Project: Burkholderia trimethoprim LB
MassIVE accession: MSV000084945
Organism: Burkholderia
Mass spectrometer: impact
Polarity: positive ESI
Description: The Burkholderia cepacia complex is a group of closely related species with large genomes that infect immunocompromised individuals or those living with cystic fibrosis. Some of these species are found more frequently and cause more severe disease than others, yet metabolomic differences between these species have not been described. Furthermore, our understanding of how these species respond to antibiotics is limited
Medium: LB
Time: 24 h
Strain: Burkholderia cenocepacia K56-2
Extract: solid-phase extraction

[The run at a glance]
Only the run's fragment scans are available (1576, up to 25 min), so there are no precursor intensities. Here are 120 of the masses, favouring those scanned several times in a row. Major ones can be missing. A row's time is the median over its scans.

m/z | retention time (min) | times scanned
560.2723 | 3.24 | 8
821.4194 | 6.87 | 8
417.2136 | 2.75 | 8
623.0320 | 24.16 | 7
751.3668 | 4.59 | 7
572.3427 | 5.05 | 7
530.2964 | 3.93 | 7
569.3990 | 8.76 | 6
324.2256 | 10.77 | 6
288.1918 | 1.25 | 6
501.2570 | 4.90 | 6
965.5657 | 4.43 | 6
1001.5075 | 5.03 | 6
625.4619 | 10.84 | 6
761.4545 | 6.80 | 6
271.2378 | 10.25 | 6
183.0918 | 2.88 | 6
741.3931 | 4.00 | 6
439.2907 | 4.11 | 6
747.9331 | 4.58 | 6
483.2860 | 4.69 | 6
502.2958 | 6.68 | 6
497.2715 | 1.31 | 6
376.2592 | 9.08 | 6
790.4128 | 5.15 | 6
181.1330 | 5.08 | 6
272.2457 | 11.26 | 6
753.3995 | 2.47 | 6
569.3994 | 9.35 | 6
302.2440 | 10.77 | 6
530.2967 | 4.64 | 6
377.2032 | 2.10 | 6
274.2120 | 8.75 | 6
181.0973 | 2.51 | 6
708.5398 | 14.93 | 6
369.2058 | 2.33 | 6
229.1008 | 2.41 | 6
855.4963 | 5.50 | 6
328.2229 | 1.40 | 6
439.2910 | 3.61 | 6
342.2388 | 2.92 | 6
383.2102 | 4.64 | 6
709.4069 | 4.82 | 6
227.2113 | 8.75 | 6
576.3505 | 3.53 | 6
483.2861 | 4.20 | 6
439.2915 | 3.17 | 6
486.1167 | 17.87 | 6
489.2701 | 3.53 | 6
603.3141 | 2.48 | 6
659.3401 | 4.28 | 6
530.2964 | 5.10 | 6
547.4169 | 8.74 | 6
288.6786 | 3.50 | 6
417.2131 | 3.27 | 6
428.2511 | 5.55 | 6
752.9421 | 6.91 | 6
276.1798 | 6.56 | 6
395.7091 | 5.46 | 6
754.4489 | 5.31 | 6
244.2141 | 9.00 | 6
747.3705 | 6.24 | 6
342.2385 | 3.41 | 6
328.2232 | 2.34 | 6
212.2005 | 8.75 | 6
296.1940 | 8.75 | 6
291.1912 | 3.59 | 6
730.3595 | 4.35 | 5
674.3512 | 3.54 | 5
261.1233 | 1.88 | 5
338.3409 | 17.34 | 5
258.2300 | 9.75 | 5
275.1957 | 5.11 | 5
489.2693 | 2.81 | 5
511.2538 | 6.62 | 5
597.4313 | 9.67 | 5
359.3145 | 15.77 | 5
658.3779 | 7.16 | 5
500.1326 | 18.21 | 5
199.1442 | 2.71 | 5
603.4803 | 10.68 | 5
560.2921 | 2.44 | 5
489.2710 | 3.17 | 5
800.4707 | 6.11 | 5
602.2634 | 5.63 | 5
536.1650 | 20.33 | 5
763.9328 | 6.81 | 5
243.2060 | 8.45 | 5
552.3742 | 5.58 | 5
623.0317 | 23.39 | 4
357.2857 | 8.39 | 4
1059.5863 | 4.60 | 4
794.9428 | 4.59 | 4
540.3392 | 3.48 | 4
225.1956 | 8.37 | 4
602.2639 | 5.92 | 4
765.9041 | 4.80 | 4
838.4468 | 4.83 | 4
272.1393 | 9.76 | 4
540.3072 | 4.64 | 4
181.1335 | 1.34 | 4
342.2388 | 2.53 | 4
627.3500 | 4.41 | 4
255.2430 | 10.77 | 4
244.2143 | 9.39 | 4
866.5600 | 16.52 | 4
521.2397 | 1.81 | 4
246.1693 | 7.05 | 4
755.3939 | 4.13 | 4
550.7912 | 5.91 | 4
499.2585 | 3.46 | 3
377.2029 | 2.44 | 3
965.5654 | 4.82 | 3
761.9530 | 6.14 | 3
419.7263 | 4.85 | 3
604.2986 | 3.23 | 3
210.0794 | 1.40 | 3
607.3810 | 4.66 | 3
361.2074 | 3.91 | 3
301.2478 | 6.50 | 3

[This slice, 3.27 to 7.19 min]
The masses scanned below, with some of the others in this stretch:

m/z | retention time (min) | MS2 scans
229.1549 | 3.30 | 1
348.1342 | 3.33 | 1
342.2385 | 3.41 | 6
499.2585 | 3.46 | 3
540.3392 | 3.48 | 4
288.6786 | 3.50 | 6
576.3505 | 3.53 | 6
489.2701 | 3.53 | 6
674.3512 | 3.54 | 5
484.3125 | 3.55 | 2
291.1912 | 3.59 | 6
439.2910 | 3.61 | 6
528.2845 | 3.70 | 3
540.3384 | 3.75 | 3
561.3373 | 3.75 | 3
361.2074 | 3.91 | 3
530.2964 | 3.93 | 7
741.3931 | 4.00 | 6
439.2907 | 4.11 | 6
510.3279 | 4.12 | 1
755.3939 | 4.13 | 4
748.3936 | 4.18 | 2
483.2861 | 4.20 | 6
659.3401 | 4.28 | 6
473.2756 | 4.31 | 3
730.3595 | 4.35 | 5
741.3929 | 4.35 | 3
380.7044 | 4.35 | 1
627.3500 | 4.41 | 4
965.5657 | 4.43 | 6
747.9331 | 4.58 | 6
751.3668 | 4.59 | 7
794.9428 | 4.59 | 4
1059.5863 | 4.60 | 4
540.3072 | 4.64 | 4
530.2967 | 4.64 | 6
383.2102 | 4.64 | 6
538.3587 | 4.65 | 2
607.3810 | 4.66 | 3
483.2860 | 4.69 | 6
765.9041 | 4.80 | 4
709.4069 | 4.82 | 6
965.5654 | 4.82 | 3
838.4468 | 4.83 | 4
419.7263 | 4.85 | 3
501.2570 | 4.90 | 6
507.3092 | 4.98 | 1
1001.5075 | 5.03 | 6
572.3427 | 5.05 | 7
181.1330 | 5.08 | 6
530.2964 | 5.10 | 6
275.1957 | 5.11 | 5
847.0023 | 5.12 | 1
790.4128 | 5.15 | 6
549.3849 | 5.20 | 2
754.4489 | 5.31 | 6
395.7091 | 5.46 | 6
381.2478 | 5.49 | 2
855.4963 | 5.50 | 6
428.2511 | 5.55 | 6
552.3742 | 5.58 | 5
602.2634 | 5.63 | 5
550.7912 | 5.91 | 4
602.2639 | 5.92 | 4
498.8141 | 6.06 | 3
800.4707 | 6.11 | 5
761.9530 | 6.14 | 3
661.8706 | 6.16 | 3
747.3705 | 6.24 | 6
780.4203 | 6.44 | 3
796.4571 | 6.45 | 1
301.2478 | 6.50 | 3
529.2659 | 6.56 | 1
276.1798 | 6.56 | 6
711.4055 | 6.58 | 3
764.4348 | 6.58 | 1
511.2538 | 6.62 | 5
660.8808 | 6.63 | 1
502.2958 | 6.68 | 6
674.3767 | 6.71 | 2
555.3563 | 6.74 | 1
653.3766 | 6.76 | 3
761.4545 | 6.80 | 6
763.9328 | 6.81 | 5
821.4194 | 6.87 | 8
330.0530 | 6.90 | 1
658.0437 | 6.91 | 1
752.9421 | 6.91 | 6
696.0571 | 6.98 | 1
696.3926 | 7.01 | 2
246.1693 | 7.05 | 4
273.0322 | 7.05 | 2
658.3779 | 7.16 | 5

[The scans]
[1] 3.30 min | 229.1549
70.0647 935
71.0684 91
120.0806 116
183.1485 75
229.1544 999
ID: Composition C11H21N2O3+; not identified further. Possibly formed in the source. (p = 0.96).
Assigned peaks: 70.0647 = C4H8N+; 120.0806 = C8H10N+; 229.1544 = C11H21N2O3+ (precursor)

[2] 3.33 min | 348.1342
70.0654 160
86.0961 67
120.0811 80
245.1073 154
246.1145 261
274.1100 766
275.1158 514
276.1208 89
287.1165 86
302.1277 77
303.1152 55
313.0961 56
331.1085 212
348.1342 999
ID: Likely formula C20H17N3O3 ([M+H]+, ion C20H18N3O3+). (p = 0.95).
Assigned peaks: 70.0654 = C4H8N+; 120.0811 = C8H10N+; 245.1073 = C17H13N2+; 246.1145 = C17H14N2+•; 274.1100 = C18H14N2O+•; 287.1165 = C19H15N2O+ (loss of CH3NO2); 302.1277 = C19H16N3O+ (loss of CH2O2); 313.0961 = C20H13N2O2+ (loss of H2O + NH3); 331.1085 = C20H15N2O3+ (loss of NH3); 348.1342 = C20H18N3O3+ (precursor)

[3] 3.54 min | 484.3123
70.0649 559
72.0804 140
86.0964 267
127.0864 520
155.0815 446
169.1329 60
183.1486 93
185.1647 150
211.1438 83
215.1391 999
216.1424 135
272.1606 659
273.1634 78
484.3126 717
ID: Likely formula C23H41N5O6 ([M+H]+, ion C23H42N5O6+). (p = 0.99).
Assigned peaks: 70.0649 = C4H8N+; 72.0804 = C4H10N+; 86.0964 = C5H12N+; 127.0864 = C6H11N2O+; 155.0815 = C7H11N2O2+; 169.1329 = C9H17N2O+; 185.1647 = C10H21N2O+; 211.1438 = C11H19N2O2+; 215.1391 = C10H19N2O3+; 272.1606 = C12H22N3O4+; 484.3126 = C23H42N5O6+ (precursor)
Candidates for C23H41N5O6 [M+H]+, with the chance of each: CC(C)CC(NC(=O)C(N)C(C)C)C(=O)NCC(=O)N1CCCC1C(=O)NC(C(=O)O)C(C)C 0.47; CCC(C)C(NC(=O)C(N)C(C)C)C(=O)NCC(=O)N1CCCC1C(=O)NC(C(=O)O)C(C)C (in silico) 0.04; CCC(C)C(N)C(=O)NC(C(=O)NCC(=O)N1CCCC1C(=O)NC(C(=O)O)C(C)C)C(C)C (in silico) 0.04; none of these 0.45

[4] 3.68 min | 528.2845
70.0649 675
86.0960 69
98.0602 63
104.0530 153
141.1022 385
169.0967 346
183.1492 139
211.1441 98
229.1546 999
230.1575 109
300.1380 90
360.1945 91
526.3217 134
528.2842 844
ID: Likely formula C24H41N5O6S ([M+H]+, ion C24H42N5O6S+). (p = 0.80).
Assigned peaks: 70.0649 = C4H8N+; 86.0960 = C5H12N+; 98.0602 = C5H8NO+; 104.0530 = C4H10NS+; 141.1022 = C7H13N2O+; 169.0967 = C8H13N2O2+; 211.1441 = C11H19N2O2+; 229.1546 = C11H21N2O3+; 300.1380 = C13H22N3O3S+; 360.1945 = C16H30N3O4S+; 528.2842 = C24H42N5O6S+ (precursor)

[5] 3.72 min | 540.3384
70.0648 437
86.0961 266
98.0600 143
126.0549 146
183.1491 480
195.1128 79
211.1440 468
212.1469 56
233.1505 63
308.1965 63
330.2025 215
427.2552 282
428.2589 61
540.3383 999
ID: Likely formula C26H45N5O7 ([M+H]+, ion C26H46N5O7+). (p = 0.97). Class: Polypeptides.
Assigned peaks: 70.0648 = C4H8N+; 86.0961 = C5H12N+; 98.0600 = C5H8NO+; 126.0549 = C6H8NO2+; 195.1128 = C10H15N2O2+; 211.1440 = C11H19N2O2+; 233.1505 = C10H21N2O4+; 308.1965 = C16H26N3O3+; 330.2025 = C15H28N3O5+; 427.2552 = C20H35N4O6+; 540.3383 = C26H46N5O7+ (precursor)
Candidates for C26H45N5O7 [M+H]+, with the chance of each: CCC(C)C(N)C(=O)N1CCCC1C(=O)N1CCCC1C(=O)NC(CC(C)C)C(=O)NC(C(=O)O)C(C)O 0.46; CCC(C)C(N)C(=O)N1CCCC1C(=O)N1CCCC1C(=O)NC(C(=O)NC(C(=O)O)C(C)O)C(C)CC (in silico) 0.04; CC(C)CC(N)C(=O)N1CCCC1C(=O)N1CCCC1C(=O)NC(CC(C)C)C(=O)NC(C(=O)O)C(C)O (in silico) 0.03; none of these 0.47

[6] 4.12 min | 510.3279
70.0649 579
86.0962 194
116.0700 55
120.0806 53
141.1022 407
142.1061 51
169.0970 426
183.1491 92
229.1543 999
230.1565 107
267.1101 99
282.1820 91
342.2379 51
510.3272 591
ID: Likely formula C25H43N5O6 ([M+H]+, ion C25H44N5O6+). (p = 0.99). Class: Polypeptides.
Assigned peaks: 70.0649 = C4H8N+; 86.0962 = C5H12N+; 116.0700 = C5H10NO2+; 120.0806 = C8H10N+; 141.1022 = C7H13N2O+; 169.0970 = C8H13N2O2+; 229.1543 = C11H21N2O3+; 342.2379 = C17H32N3O4+; 510.3272 = C25H44N5O6+ (precursor)

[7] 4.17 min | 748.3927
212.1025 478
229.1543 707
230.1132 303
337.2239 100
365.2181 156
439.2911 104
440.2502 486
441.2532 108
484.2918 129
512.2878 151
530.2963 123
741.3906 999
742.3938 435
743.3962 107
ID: No annotation.

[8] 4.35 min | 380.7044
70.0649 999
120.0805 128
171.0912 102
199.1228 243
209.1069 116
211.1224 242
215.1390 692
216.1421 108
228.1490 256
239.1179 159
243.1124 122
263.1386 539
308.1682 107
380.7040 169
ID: By mass alone: 171.0912 C11H11N2+, 120.0805 C8H10N+, 70.0649 C4H8N+.

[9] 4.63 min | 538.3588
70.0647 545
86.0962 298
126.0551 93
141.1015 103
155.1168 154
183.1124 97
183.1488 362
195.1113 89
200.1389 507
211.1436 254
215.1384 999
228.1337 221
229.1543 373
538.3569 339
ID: By mass alone: 126.0551 C6H8NO2+, 86.0962 C5H12N+, 70.0647 C4H8N+.

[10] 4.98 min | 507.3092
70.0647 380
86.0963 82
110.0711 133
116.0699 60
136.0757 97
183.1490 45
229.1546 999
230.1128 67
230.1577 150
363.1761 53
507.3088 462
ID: By mass alone: 136.0757 C8H10NO+, 116.0699 C5H10NO2+, 110.0711 C5H8N3+, 86.0963 C5H12N+, 70.0647 C4H8N+.

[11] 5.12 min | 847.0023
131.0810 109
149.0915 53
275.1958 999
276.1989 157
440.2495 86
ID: By mass alone: 149.0915 C5H13N2O3+, 131.0810 C5H11N2O2+.

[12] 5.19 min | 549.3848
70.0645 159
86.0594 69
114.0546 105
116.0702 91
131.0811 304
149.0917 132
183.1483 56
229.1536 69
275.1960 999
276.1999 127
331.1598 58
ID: Composition C26H53N4O8+; not identified further. This scan alone may not settle the call. (p = 0.95).
Assigned peaks: 70.0645 = C4H8N+; 86.0594 = C4H8NO+; 114.0546 = C5H8NO2+; 116.0702 = C5H10NO2+; 131.0811 = C5H11N2O2+; 149.0917 = C5H13N2O3+; 229.1536 = C11H21N2O3+; 275.1960 = C13H27N2O4+

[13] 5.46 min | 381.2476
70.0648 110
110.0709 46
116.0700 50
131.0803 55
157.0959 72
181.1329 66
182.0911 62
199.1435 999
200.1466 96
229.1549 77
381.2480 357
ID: Best ion formula, uncertain: C19H33N4O4+. (p = 0.66).
Assigned peaks: 70.0648 = C4H8N+; 110.0709 = C5H8N3+; 116.0700 = C5H10NO2+; 181.1329 = C10H17N2O+; 199.1435 = C10H19N2O2+; 229.1549 = C11H21N2O3+; 381.2480 = C19H33N4O4+ (precursor)

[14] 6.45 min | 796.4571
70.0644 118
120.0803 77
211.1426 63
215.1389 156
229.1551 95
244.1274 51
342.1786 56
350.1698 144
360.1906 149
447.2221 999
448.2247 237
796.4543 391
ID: By mass alone: 120.0803 C8H10N+, 70.0644 C4H8N+.

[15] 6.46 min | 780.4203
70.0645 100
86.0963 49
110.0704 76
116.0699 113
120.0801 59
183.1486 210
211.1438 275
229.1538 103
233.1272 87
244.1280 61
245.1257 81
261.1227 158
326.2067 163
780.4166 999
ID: By mass alone: 120.0801 C8H10N+, 116.0699 C5H10NO2+, 110.0704 C5H8N3+, 86.0963 C5H12N+, 70.0645 C4H8N+.

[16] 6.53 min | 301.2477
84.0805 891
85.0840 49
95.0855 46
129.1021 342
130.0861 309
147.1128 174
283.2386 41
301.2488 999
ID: Tentatively Lys-C10:0, CCCCCCCCCC(=O)NC(CCCCN)C(=O)O (C16H32N2O3, [M+H]+). (p = 0.66). Class: Carboxylic acids and derivatives.
Assigned peaks: 84.0805 = C5H10N+; 95.0855 = C7H11+; 129.1021 = C6H13N2O+; 130.0861 = C6H12NO2+; 147.1128 = C6H15N2O2+; 283.2386 = C16H31N2O2+ (loss of H2O); 301.2488 = C16H33N2O3+ (precursor)
Candidates for C16H32N2O3 [M+H]+, with the chance of each: Lys-C10:0, CCCCCCCCCC(=O)NC(CCCCN)C(=O)O 0.66; none of these 0.34

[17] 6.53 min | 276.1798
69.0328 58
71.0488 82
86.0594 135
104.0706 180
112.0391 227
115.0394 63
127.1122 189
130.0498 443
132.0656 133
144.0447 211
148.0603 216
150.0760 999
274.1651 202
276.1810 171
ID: Best ion formula, uncertain: C13H26NO5+. (p = 0.82).
Assigned peaks: 69.0328 = C4H5O+; 71.0488 = C4H7O+; 86.0594 = C4H8NO+; 104.0706 = C4H10NO2+; 112.0391 = C5H6NO2+; 115.0394 = C5H7O3+; 127.1122 = C8H15O+; 130.0498 = C5H8NO3+; 132.0656 = C5H10NO3+; 148.0603 = C5H10NO4+; 150.0760 = C5H12NO4+; 276.1810 = C13H26NO5+ (precursor)

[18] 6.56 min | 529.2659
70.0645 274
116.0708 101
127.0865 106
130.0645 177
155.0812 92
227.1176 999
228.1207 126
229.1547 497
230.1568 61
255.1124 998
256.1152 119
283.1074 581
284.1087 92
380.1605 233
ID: Best ion formula, uncertain: C27H37N4O7+. This ion alone may not settle the call. (p = 0.83).
Assigned peaks: 70.0645 = C4H8N+; 116.0708 = C5H10NO2+; 127.0865 = C6H11N2O+; 130.0645 = C9H8N+; 155.0812 = C7H11N2O2+; 227.1176 = C14H15N2O+; 229.1547 = C11H21N2O3+; 255.1124 = C15H15N2O2+; 283.1074 = C16H15N2O3+; 380.1605 = C21H22N3O4+

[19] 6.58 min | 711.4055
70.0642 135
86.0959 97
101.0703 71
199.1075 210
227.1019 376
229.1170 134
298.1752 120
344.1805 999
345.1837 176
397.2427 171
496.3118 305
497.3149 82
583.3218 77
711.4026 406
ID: By mass alone: 101.0703 C4H9N2O+, 86.0959 C5H12N+, 70.0642 C4H8N+.

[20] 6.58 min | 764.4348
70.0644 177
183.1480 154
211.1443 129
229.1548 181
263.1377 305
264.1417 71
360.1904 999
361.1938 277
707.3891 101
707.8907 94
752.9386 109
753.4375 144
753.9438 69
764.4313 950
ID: Best ion formula, uncertain: C38H59N7NaO8+. This ion alone may not settle the call. (p = 0.58).
Assigned peaks: 70.0644 = C4H8N+; 211.1443 = C11H19N2O2+; 229.1548 = C11H21N2O3+; 707.3891 = C36H54N5NaO8+•; 764.4313 = C38H59N7NaO8+ (precursor)

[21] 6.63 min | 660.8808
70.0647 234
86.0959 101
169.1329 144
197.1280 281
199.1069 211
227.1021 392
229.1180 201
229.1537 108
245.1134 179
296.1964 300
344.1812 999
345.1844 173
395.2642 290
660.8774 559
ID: By mass alone: 86.0959 C5H12N+, 70.0647 C4H8N+.

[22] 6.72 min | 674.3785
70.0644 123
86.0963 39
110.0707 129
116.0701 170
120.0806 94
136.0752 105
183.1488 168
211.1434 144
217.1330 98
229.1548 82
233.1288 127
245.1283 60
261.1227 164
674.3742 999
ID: By mass alone: 120.0806 C8H10N+, 116.0701 C5H10NO2+, 110.0707 C5H8N3+, 86.0963 C5H12N+, 70.0644 C4H8N+.

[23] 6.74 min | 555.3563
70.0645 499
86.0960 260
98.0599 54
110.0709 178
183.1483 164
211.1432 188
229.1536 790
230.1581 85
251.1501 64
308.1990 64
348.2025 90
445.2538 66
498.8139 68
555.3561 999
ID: By mass alone: 110.0709 C5H8N3+, 98.0599 C5H8NO+, 86.0960 C5H12N+, 70.0645 C4H8N+. Ranked ion formulas (unconfirmed): C28H51N4O5S+ 0.15.

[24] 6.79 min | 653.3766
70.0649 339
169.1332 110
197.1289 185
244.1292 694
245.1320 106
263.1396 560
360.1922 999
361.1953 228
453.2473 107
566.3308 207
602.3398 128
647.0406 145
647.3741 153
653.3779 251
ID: By mass alone: 70.0649 C4H8N+.

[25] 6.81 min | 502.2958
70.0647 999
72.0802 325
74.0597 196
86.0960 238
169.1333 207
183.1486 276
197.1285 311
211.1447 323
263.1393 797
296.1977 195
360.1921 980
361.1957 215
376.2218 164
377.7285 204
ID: By mass alone: 86.0960 C5H12N+, 74.0597 C3H8NO+, 72.0802 C4H10N+, 70.0647 C4H8N+.

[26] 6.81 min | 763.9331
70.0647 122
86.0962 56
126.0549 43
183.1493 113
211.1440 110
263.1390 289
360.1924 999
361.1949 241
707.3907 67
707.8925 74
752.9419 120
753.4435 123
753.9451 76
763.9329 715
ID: By mass alone: 86.0962 C5H12N+, 70.0647 C4H8N+.

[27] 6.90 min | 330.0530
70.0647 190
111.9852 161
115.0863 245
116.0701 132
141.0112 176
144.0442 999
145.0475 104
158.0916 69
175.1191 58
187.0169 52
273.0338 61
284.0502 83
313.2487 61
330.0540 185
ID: [M+H]+ of C15H11N3O4S, probably Indolokine A3, O=C(O)CNC(=O)c1csc(C(=O)c2c[nH]c3ccccc23)n1. (p = 0.76). Class: Carboxylic acids and derivatives.
Assigned peaks: 111.9852 = C4H2NOS+; 141.0112 = C5H5N2OS+; 144.0442 = C9H6NO+; 273.0338 = C13H9N2O3S+ (loss of C2H3NO); 330.0540 = C15H12N3O4S+ (precursor)
Candidates for C15H11N3O4S [M+H]+, with the chance of each: Indolokine A3, O=C(O)CNC(=O)c1csc(C(=O)c2c[nH]c3ccccc23)n1 0.76; none of these 0.24

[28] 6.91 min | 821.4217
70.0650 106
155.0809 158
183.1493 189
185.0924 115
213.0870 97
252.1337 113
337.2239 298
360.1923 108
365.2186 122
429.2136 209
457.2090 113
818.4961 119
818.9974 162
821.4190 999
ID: Best ion formula, uncertain: C41H57N8O10+. (p = 0.61).
Assigned peaks: 70.0650 = C4H8N+; 155.0809 = C7H11N2O2+; 185.0924 = C8H13N2O3+; 252.1337 = C12H18N3O3+; 337.2239 = C17H29N4O3+; 821.4190 = C41H57N8O10+ (precursor)

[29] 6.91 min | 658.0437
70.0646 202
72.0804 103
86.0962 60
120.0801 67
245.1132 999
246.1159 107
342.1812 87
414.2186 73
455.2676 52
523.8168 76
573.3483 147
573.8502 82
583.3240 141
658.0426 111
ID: By mass alone: 120.0801 C8H10N+, 86.0962 C5H12N+, 72.0804 C4H10N+, 70.0646 C4H8N+.

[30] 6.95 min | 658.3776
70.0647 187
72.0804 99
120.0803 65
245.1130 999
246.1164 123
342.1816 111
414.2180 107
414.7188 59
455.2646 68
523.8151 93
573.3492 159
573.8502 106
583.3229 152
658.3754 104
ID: By mass alone: 120.0803 C8H10N+, 72.0804 C4H10N+, 70.0647 C4H8N+.

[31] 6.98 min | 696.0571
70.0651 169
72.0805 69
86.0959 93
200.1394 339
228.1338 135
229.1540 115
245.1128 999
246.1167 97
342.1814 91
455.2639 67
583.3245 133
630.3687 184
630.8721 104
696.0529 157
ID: By mass alone: 86.0959 C5H12N+, 72.0805 C4H10N+, 70.0651 C4H8N+.

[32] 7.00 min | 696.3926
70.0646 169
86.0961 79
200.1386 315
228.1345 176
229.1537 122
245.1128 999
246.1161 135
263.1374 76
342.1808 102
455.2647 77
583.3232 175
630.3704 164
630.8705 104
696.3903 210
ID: Best ion formula, uncertain: C32H54N7O10+. This scan alone may not settle the call. (p = 0.73).
Assigned peaks: 70.0646 = C4H8N+; 86.0961 = C5H12N+; 200.1386 = C9H18N3O2+; 228.1345 = C10H18N3O3+; 229.1537 = C11H21N2O3+; 245.1128 = C10H17N2O5+; 342.1808 = C19H24N3O3+; 630.3704 = C29H52N5O10+ (loss of C3H2N2); 696.3903 = C32H54N7O10+ (precursor)

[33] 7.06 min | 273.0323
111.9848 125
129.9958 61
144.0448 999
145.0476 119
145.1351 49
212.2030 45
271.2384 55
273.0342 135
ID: [M+H]+ of C13H8N2O3S, probably Indolokine A5, O=C(O)c1csc(C(=O)c2c[nH]c3ccccc23)n1. (p = 0.74).
Assigned peaks: 111.9848 = C4H2NOS+; 129.9958 = C4H4NO2S+; 144.0448 = C9H6NO+; 273.0342 = C13H9N2O3S+ (precursor)
Candidates for C13H8N2O3S [M+H]+, with the chance of each: Indolokine A5, O=C(O)c1csc(C(=O)c2c[nH]c3ccccc23)n1 0.74; 1H-indole-3-carbonyl 1,3-thiazole-4-carboxylate, O=C(OC(=O)c1c[nH]c2ccccc12)c1cscn1 0.03; none of these 0.23

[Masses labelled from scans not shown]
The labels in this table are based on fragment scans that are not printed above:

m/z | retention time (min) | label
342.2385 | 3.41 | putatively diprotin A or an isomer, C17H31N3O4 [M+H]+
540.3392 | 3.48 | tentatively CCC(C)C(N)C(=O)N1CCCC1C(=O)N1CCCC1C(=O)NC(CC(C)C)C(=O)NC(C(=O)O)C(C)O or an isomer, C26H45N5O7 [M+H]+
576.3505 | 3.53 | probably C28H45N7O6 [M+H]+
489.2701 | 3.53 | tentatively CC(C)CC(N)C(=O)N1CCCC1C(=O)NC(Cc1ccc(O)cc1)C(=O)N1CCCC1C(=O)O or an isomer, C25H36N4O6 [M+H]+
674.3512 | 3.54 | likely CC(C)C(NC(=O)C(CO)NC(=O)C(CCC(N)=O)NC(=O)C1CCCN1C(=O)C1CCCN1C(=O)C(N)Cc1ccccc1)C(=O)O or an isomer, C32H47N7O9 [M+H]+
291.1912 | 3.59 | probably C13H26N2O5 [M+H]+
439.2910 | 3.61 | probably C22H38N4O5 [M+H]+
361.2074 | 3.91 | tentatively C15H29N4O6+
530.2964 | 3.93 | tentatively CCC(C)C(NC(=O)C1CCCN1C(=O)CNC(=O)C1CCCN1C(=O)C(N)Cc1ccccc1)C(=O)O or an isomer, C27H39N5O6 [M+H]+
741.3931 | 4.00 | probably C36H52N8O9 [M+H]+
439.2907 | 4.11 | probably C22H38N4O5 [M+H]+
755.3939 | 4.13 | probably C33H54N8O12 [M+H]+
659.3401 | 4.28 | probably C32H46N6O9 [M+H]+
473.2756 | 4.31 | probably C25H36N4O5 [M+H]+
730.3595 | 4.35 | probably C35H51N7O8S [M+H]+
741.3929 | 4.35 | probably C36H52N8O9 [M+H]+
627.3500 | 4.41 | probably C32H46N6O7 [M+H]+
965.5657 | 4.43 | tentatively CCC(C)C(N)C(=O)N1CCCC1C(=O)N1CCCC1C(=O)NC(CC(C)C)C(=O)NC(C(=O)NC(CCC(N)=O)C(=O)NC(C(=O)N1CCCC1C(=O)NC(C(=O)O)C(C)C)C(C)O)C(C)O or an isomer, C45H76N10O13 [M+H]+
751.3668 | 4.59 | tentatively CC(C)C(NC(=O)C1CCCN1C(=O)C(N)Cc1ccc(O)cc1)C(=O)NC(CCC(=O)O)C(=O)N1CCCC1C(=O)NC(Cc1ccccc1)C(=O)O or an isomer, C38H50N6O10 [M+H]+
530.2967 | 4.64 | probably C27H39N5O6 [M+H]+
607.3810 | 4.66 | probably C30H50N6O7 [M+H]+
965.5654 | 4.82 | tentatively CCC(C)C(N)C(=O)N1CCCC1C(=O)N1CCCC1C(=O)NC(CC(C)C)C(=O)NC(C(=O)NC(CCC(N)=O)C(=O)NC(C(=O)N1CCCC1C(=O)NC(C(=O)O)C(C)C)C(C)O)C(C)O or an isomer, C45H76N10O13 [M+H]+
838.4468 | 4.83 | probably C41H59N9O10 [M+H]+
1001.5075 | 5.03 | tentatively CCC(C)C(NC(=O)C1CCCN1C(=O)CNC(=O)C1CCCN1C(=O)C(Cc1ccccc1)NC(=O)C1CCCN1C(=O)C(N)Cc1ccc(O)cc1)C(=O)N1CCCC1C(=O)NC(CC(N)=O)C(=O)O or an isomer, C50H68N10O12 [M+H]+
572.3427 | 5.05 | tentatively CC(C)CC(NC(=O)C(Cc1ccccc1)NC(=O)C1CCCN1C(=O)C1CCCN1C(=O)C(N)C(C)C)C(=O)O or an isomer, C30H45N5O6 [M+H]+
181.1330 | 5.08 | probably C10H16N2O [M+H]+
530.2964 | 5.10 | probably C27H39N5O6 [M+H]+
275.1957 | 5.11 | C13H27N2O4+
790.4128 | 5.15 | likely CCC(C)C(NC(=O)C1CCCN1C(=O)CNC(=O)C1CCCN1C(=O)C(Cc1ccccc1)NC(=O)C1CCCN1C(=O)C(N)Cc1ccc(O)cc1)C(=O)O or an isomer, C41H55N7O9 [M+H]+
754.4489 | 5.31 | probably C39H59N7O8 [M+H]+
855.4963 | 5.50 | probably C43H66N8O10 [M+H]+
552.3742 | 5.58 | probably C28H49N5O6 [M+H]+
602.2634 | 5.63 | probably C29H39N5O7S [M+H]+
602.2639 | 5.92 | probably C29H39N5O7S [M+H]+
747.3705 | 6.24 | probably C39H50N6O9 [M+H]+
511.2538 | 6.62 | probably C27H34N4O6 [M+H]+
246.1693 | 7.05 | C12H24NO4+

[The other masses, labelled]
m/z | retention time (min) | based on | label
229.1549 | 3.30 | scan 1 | C11H21N2O3+
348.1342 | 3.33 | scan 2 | probably C20H17N3O3 [M+H]+
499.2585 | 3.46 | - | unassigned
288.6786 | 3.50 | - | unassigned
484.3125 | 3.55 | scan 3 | probably C23H41N5O6 [M+H]+
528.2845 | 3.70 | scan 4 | probably C24H41N5O6S [M+H]+
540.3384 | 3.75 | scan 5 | probably C26H45N5O7 [M+H]+
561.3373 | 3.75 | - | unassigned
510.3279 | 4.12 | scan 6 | probably C25H43N5O6 [M+H]+
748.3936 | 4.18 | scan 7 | unassigned
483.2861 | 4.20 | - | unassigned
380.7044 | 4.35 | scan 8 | unassigned
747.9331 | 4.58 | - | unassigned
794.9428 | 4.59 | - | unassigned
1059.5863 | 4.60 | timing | probably [2M+H]+ of the molecule that gives 530.2967 (C27H39N5O6)
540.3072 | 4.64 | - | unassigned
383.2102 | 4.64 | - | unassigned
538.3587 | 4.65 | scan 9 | unassigned
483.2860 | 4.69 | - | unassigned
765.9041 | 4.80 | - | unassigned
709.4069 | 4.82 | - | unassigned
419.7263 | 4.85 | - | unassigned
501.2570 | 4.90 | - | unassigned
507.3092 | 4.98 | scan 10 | unassigned
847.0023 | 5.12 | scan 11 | unassigned
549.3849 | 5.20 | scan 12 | probably C26H53N4O8+
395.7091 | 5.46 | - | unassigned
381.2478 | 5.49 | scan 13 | tentatively C19H33N4O4+
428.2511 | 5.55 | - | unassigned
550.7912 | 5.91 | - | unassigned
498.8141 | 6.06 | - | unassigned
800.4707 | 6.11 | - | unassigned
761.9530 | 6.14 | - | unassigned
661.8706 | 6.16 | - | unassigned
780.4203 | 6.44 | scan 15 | unassigned
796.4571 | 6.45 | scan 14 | unassigned
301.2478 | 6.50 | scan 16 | tentatively Lys-C10:0, C16H32N2O3 [M+H]+
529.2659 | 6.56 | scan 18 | tentatively C27H37N4O7+
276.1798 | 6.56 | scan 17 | tentatively C13H26NO5+
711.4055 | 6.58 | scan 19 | unassigned
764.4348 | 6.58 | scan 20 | tentatively C38H59N7NaO8+
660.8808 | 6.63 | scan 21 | unassigned
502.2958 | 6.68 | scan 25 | unassigned
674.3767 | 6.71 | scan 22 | unassigned
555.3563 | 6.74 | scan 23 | unassigned
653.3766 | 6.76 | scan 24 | unassigned
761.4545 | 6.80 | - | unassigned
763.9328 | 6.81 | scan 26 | unassigned
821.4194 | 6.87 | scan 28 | tentatively C41H57N8O10+
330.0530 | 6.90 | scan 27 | likely Indolokine A3, C15H11N3O4S [M+H]+
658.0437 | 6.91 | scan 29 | unassigned
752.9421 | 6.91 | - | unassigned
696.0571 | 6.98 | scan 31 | unassigned
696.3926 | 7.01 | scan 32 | tentatively C32H54N7O10+
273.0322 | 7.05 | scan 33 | likely Indolokine A5, C13H8N2O3S [M+H]+
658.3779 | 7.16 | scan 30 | unassigned

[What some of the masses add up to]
- At 4.64 min, 2 masses probably come from one molecule, C27H39N5O6: 530.2967 [M+H]+ and 1059.5863 [2M+H]+.